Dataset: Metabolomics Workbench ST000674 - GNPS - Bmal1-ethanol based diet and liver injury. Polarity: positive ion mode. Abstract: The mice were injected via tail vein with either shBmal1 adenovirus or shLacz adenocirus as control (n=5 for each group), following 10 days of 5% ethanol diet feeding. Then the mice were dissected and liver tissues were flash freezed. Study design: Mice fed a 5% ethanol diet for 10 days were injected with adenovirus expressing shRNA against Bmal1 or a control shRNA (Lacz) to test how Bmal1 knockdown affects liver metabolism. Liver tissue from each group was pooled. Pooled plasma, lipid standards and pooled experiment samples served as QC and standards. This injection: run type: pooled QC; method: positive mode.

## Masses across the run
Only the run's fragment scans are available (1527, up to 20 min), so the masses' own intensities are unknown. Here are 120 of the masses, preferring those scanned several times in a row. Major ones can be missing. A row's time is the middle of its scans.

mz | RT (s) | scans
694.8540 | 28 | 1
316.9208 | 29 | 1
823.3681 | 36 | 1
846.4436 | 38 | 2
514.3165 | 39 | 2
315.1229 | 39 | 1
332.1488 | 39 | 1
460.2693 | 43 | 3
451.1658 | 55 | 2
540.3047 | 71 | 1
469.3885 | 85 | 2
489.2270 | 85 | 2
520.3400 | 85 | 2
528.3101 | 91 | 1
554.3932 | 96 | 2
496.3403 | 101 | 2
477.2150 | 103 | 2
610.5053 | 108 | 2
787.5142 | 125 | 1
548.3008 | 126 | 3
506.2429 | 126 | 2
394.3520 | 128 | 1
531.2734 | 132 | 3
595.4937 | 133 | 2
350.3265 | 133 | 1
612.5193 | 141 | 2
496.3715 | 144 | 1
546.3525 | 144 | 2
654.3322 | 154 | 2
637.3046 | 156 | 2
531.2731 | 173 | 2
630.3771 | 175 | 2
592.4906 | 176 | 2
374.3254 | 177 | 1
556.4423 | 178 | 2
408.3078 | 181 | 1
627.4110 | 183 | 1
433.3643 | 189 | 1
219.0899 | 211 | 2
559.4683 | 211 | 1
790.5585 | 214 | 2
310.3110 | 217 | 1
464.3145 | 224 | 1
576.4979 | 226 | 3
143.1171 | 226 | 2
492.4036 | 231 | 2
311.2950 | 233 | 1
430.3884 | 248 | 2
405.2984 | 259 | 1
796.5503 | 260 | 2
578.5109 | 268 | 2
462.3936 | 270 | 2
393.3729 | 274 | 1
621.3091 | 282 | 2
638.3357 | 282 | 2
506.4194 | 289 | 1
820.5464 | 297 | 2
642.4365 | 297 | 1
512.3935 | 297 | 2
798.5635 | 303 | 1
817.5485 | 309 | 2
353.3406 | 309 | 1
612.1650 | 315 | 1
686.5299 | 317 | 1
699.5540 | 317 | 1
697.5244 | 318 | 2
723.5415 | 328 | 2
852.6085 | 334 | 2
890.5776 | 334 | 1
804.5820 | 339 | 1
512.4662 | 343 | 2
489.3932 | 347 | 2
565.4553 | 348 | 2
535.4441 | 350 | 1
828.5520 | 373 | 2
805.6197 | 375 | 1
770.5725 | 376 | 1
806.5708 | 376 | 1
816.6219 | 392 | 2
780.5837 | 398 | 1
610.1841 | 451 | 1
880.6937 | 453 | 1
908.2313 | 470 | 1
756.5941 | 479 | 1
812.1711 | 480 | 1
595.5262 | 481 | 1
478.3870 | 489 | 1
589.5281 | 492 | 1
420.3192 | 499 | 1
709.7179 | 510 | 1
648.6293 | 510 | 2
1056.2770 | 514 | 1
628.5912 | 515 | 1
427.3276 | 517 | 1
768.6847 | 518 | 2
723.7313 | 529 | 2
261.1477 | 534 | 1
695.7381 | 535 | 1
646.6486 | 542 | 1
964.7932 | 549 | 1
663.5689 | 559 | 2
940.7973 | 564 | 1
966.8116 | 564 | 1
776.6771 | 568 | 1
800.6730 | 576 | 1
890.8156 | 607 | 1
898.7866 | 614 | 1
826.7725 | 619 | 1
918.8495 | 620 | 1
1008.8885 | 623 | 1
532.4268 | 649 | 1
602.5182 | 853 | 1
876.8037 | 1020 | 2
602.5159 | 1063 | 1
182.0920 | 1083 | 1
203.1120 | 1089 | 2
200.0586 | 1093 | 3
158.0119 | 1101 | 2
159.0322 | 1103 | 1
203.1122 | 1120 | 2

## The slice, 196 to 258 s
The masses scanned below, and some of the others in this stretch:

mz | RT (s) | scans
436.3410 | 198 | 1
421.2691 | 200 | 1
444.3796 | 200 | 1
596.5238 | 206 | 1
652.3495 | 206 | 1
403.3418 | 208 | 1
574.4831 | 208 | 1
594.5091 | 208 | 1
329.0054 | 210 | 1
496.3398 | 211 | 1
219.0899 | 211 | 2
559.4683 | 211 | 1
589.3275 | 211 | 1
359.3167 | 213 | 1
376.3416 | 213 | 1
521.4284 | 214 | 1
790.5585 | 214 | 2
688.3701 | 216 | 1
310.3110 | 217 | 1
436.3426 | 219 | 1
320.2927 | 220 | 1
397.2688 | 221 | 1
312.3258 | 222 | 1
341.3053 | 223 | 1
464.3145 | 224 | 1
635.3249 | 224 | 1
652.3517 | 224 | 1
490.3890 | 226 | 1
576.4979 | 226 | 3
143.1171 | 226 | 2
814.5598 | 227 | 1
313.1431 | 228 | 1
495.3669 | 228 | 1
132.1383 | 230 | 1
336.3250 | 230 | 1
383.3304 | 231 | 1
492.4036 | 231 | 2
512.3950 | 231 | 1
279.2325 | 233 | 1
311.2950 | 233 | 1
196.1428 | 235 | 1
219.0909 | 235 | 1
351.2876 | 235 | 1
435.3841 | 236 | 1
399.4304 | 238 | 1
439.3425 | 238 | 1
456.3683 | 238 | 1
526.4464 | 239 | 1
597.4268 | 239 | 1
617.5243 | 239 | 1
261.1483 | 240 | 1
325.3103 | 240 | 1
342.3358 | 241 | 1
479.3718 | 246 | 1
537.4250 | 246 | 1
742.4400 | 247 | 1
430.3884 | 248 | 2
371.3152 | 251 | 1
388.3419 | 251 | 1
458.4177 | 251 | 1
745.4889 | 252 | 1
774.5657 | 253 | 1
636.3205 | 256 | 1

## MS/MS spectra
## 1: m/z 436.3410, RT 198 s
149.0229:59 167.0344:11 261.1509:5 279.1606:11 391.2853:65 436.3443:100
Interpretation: Ion C26H46NO4+, likely [M+NH4]+ of C26H42O4; structure open. Likely class: Benzene and substituted derivatives.
Peaks:
- 436.3443: C26H46NO4+ precursor
- 391.2853: C24H39O4+
- 279.1606: C16H23O4+
- 167.0344: C8H7O4+
- 149.0229: C8H5O3+

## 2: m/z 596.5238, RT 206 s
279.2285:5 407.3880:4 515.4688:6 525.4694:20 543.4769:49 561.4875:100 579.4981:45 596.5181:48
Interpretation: Best ion formula, uncertain: C36H70NO5+.
Peaks:
- 579.4981: C36H67O5+
- 561.4875: C36H65O4+
- 543.4769: C36H63O3+
- 525.4694: C36H61O2+
- 515.4688: C31H63O5+
- 407.3880: C27H51O2+

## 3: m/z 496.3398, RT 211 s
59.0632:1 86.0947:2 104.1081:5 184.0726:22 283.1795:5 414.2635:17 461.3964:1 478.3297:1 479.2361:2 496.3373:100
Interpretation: LPC 16:0, C24H50NO7P, [M+H]+; lysophosphatidylcholine by its class-specific fragments.
Peaks:
- 496.3373: C24H51NO7P+ precursor
- 478.3297: C24H49NO6P+
- 414.2635: C18H41NO7P+
- 104.1081: C5H14NO+

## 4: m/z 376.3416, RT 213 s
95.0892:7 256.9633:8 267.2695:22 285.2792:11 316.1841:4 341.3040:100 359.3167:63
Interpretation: The ion is C21H46NO4+. This ion alone may not settle the call.
Peaks:
- 359.3167: C21H43O4+
- 341.3040: C21H41O3+
- 285.2792: C18H37O2+
- 267.2695: C18H35O+

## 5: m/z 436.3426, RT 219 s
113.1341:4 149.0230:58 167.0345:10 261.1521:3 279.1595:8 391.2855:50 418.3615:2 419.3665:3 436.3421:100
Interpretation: Ion C26H46NO4+, likely [M+NH4]+ of C26H42O4; structure open.
Peaks:
- 436.3421: C26H46NO4+ precursor
- 391.2855: C24H39O4+
- 279.1595: C16H23O4+
- 167.0345: C8H7O4+
- 149.0230: C8H5O3+

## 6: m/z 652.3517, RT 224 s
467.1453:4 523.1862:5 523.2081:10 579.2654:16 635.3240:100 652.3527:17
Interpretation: Best ion formula, uncertain: C34H56NO7P2+.
Peaks:
- 652.3527: C34H56NO7P2+ precursor
- 635.3240: C34H53O7P2+
- 579.2654: C30H45O7P2+

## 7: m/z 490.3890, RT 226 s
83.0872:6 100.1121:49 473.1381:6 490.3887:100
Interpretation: Best ion formula, uncertain: C30H52NO4+. This scan alone may not settle the call.
Peaks:
- 490.3887: C30H52NO4+ precursor
- 100.1121: C6H14N+

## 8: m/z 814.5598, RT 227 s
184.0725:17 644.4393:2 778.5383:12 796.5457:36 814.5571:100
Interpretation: Best ion formula, uncertain: C44H81NO10P+.

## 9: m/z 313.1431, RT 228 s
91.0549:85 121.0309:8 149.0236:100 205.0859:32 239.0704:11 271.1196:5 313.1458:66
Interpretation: [M+H]+ of C19H20O4; probably Benzyl butyl phthalate, CCCCOC(=O)c1ccccc1C(=O)OCc1ccccc1 or a near isomer.
Structure candidates for C19H20O4 [M+H]+, most likely first:
- Benzyl butyl phthalate, CCCCOC(=O)c1ccccc1C(=O)OCc1ccccc1: 0.45
- something else: 0.55
Peaks:
- 313.1458: C19H21O4+ precursor
- 239.0704: C15H11O3+
- 205.0859: C12H13O3+
- 149.0236: C8H5O3+
- 91.0549: C7H7+

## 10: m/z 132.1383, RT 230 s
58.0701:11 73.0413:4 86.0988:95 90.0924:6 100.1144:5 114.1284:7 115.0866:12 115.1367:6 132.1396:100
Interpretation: Best ion formula, uncertain: C7H18NO+. The call may need more than this one scan. Some main peaks are unassigned, so the spectrum may be mixed.

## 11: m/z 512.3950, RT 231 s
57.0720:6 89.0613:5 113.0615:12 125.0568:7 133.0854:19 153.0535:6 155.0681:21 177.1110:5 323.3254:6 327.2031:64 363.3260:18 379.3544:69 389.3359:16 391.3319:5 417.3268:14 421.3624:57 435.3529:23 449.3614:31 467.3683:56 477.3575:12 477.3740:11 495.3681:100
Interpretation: Mass differences fit NH3 to 495.3681, H2O + NH3 to 477.3575.

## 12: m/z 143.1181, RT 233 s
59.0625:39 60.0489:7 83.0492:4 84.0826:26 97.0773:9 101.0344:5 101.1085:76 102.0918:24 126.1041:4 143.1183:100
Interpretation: Best ion formula, uncertain: C7H15N2O+. This ion alone may not settle the call.
Peaks:
- 143.1183: C7H15N2O+ precursor
- 102.0918: C5H12NO+
- 101.1085: C5H13N2+
- 83.0492: C5H7O+

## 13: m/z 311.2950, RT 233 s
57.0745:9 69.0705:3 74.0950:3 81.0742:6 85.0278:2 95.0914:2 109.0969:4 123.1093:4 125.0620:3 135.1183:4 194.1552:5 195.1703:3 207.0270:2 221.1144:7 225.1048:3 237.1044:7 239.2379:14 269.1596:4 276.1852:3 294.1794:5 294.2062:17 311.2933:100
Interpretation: Best ion formula, uncertain: C20H39O2+.

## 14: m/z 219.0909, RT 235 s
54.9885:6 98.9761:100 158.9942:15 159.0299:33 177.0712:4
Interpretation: Reads as metal adduct ion.

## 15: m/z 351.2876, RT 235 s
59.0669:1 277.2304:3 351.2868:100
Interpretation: Best ion formula, uncertain: C20H40NaO3+. This ion alone may not settle the call.

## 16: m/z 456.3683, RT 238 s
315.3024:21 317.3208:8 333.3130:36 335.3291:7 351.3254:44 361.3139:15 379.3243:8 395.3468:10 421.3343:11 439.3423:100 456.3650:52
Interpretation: Mass differences fit NH3 to 439.3423.

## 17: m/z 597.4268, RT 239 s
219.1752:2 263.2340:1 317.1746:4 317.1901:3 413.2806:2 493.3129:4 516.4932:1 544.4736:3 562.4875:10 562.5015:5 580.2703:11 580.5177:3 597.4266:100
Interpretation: The ion is C36H62KO4+. This ion alone may not settle the call.

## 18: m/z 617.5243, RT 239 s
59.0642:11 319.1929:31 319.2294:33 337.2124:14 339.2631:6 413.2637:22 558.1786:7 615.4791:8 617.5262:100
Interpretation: The ion is C38H69N2O4+. This ion alone may not settle the call.

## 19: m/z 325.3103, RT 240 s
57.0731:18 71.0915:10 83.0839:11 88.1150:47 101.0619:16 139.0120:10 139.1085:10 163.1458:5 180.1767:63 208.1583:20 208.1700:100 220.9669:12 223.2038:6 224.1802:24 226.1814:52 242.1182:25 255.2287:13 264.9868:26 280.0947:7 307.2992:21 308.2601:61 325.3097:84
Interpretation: The ion is C21H41O2+. This ion alone may not settle the call.

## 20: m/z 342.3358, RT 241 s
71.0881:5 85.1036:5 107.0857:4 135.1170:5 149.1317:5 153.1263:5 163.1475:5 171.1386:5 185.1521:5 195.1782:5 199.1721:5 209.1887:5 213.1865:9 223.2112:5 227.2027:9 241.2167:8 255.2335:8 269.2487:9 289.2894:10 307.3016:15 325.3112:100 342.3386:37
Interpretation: The ion is C21H44NO2+.
Structure candidates for C21H40O2 [M+NH4]+, most likely first:
- 10-[(1R,2S)-2-octylcyclopropyl]decanoic acid, CCCCCCCCC1CC1CCCCCCCCCC(=O)O: 0.10
- something else: 0.90
Peaks:
- 342.3386: C21H44NO2+ precursor
- 325.3112: C21H41O2+
- 307.3016: C21H39O+
- 289.2894: C21H37+
- 269.2487: C17H33O2+
- 255.2335: C16H31O2+
- 241.2167: C15H29O2+
- 213.1865: C13H25O2+
- 171.1386: C10H19O2+
- 163.1475: C12H19+
- 135.1170: C10H15+
- 107.0857: C8H11+

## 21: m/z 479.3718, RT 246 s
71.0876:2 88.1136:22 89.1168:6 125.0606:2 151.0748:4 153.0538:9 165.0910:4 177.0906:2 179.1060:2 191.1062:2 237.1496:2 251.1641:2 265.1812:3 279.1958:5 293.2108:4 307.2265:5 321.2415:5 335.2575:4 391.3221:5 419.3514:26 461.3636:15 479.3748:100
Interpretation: Best ion formula, uncertain: C29H51O5+. Possibly formed in the source.
Peaks:
- 479.3748: C29H51O5+ precursor
- 461.3636: C29H49O4+
- 419.3514: C27H47O3+
- 391.3221: C25H43O3+
- 335.2575: C21H35O3+
- 321.2415: C20H33O3+
- 307.2265: C19H31O3+
- 293.2108: C18H29O3+
- 279.1958: C17H27O3+
- 265.1812: C16H25O3+
- 251.1641: C15H23O3+
- 237.1496: C14H21O3+
- 191.1062: C12H15O2+
- 179.1060: C11H15O2+
- 177.0906: C11H13O2+
- 165.0910: C10H13O2+
- 151.0748: C9H11O2+
- 125.0606: C7H9O2+

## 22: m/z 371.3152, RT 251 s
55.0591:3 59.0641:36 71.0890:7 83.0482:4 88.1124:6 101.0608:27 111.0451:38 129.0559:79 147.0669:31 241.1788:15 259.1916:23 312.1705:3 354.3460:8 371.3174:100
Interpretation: The ion is C22H43O4+. This scan alone may not settle the call.

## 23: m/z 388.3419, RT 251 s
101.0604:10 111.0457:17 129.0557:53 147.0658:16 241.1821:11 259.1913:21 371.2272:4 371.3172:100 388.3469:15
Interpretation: The ion is C22H46NO4+. Likely class: Fatty Acyls.
Peaks:
- 388.3469: C22H46NO4+ precursor
- 371.3172: C22H43O4+
- 259.1913: C14H27O4+
- 147.0658: C6H11O4+
- 129.0557: C6H9O3+
- 101.0604: C5H9O2+

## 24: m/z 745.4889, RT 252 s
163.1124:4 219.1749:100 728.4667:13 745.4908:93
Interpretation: Tentatively CC(C)(C)c1cc(Cn2c(=O)n(Cc3cc(C(C)(C)C)c(O)c(C(C)(C)C)c3)c(=O)n(Cc3cc(C(C)(C)C)c(O)c(C(C)(C)C)c3)c2=O)ccc1O (C44H61N3O6, [M+NH4]+). Likely class: Benzene and substituted derivatives.
Structure candidates for C44H61N3O6 [M+NH4]+, most likely first:
- CC(C)(C)c1cc(Cn2c(=O)n(Cc3cc(C(C)(C)C)c(O)c(C(C)(C)C)c3)c(=O)n(Cc3cc(C(C)(C)C)c(O)c(C(C)(C)C)c3)c2=O)ccc1O: 0.67
- something else: 0.33
Peaks:
- 745.4908: C44H65N4O6+ precursor
- 728.4667: C44H62N3O6+
- 219.1749: C15H23O+
- 163.1124: C11H15O+

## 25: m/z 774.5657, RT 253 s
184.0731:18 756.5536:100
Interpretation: Probably PC 34:2;O, C42H80NO9P, as [M+H]+.
Peaks:
- 756.5536: C42H79NO8P+
- 184.0731: C5H15NO4P+

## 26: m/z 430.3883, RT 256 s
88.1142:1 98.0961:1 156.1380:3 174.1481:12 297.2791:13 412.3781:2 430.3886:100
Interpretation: Ion C25H52NO4+, likely [M+H]+ of C25H51NO4; structure open.
Structure candidates for C25H51NO4 [M+H]+, most likely first:
- CCCCCCCCCCCCCCCC(=O)OC(C)CN(CC(C)O)CC(C)O (in silico): 0.17
- something else: 0.83
Peaks:
- 430.3886: C25H52NO4+ precursor
- 412.3781: C25H50NO3+
- 297.2791: C19H37O2+
- 156.1380: C9H18NO+
- 98.0961: C6H12N+

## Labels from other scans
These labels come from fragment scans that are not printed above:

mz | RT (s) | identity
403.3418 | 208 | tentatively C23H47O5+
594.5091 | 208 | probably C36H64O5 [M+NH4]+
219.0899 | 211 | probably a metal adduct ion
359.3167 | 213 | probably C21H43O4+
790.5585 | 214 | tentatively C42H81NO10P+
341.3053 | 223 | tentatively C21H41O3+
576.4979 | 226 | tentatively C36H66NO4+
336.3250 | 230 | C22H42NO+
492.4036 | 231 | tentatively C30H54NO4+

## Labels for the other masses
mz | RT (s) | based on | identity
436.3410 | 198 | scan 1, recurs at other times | probably C26H42O4 [M+NH4]+ (perhaps background, or a peak's tail)
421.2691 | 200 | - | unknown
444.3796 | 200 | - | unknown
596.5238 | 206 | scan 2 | tentatively C36H70NO5+
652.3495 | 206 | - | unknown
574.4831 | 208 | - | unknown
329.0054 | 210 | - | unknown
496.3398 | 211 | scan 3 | LPC 16:0, C24H50NO7P [M+H]+
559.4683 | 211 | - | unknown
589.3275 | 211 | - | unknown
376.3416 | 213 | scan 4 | probably C21H46NO4+
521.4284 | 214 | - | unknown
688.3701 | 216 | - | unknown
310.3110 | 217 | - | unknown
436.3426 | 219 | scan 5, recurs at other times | probably C26H42O4 [M+NH4]+ (perhaps background, or a peak's tail)
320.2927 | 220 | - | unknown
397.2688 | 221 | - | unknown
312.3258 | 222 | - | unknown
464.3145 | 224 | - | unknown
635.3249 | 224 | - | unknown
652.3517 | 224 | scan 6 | tentatively C34H56NO7P2+
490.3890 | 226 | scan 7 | tentatively C30H52NO4+
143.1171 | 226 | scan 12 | tentatively C7H15N2O+
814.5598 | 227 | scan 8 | tentatively C44H81NO10P+
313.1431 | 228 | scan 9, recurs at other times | likely Benzyl butyl phthalate or an isomer, C19H20O4 [M+H]+, usually a lab contaminant (perhaps background, or a peak's tail)
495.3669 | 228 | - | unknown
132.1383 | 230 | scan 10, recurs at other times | tentatively C7H18NO+ (the spectrum may be mixed) (perhaps background, or a peak's tail)
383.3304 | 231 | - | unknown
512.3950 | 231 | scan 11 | unknown
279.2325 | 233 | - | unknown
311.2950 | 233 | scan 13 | tentatively C20H39O2+
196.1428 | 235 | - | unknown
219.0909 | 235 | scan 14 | probably a metal adduct ion
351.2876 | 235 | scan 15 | tentatively C20H40NaO3+
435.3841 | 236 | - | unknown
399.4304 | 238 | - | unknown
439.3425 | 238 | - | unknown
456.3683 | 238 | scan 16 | unknown
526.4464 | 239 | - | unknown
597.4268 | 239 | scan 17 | probably C36H62KO4+
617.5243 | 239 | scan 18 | probably C38H69N2O4+
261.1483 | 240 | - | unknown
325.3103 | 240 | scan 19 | probably C21H41O2+
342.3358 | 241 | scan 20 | C21H44NO2+
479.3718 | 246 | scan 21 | tentatively C29H51O5+
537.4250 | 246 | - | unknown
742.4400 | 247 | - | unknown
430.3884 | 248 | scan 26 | probably C25H51NO4 [M+H]+
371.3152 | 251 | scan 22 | probably C22H43O4+
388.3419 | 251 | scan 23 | C22H46NO4+
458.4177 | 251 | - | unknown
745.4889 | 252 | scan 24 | tentatively CC(C)(C)c1cc(Cn2c(=O)n(Cc3cc(C(C)(C)C)c(O)c(C(C)(C)C)c3)c(=O)n(Cc3cc(C(C)(C)C)c(O)c(C(C)(C)C)c3)c2=O)ccc1O, C44H61N3O6 [M+NH4]+, usually a lab contaminant
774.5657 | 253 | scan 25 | likely PC 34:2;O, C42H80NO9P [M+H]+
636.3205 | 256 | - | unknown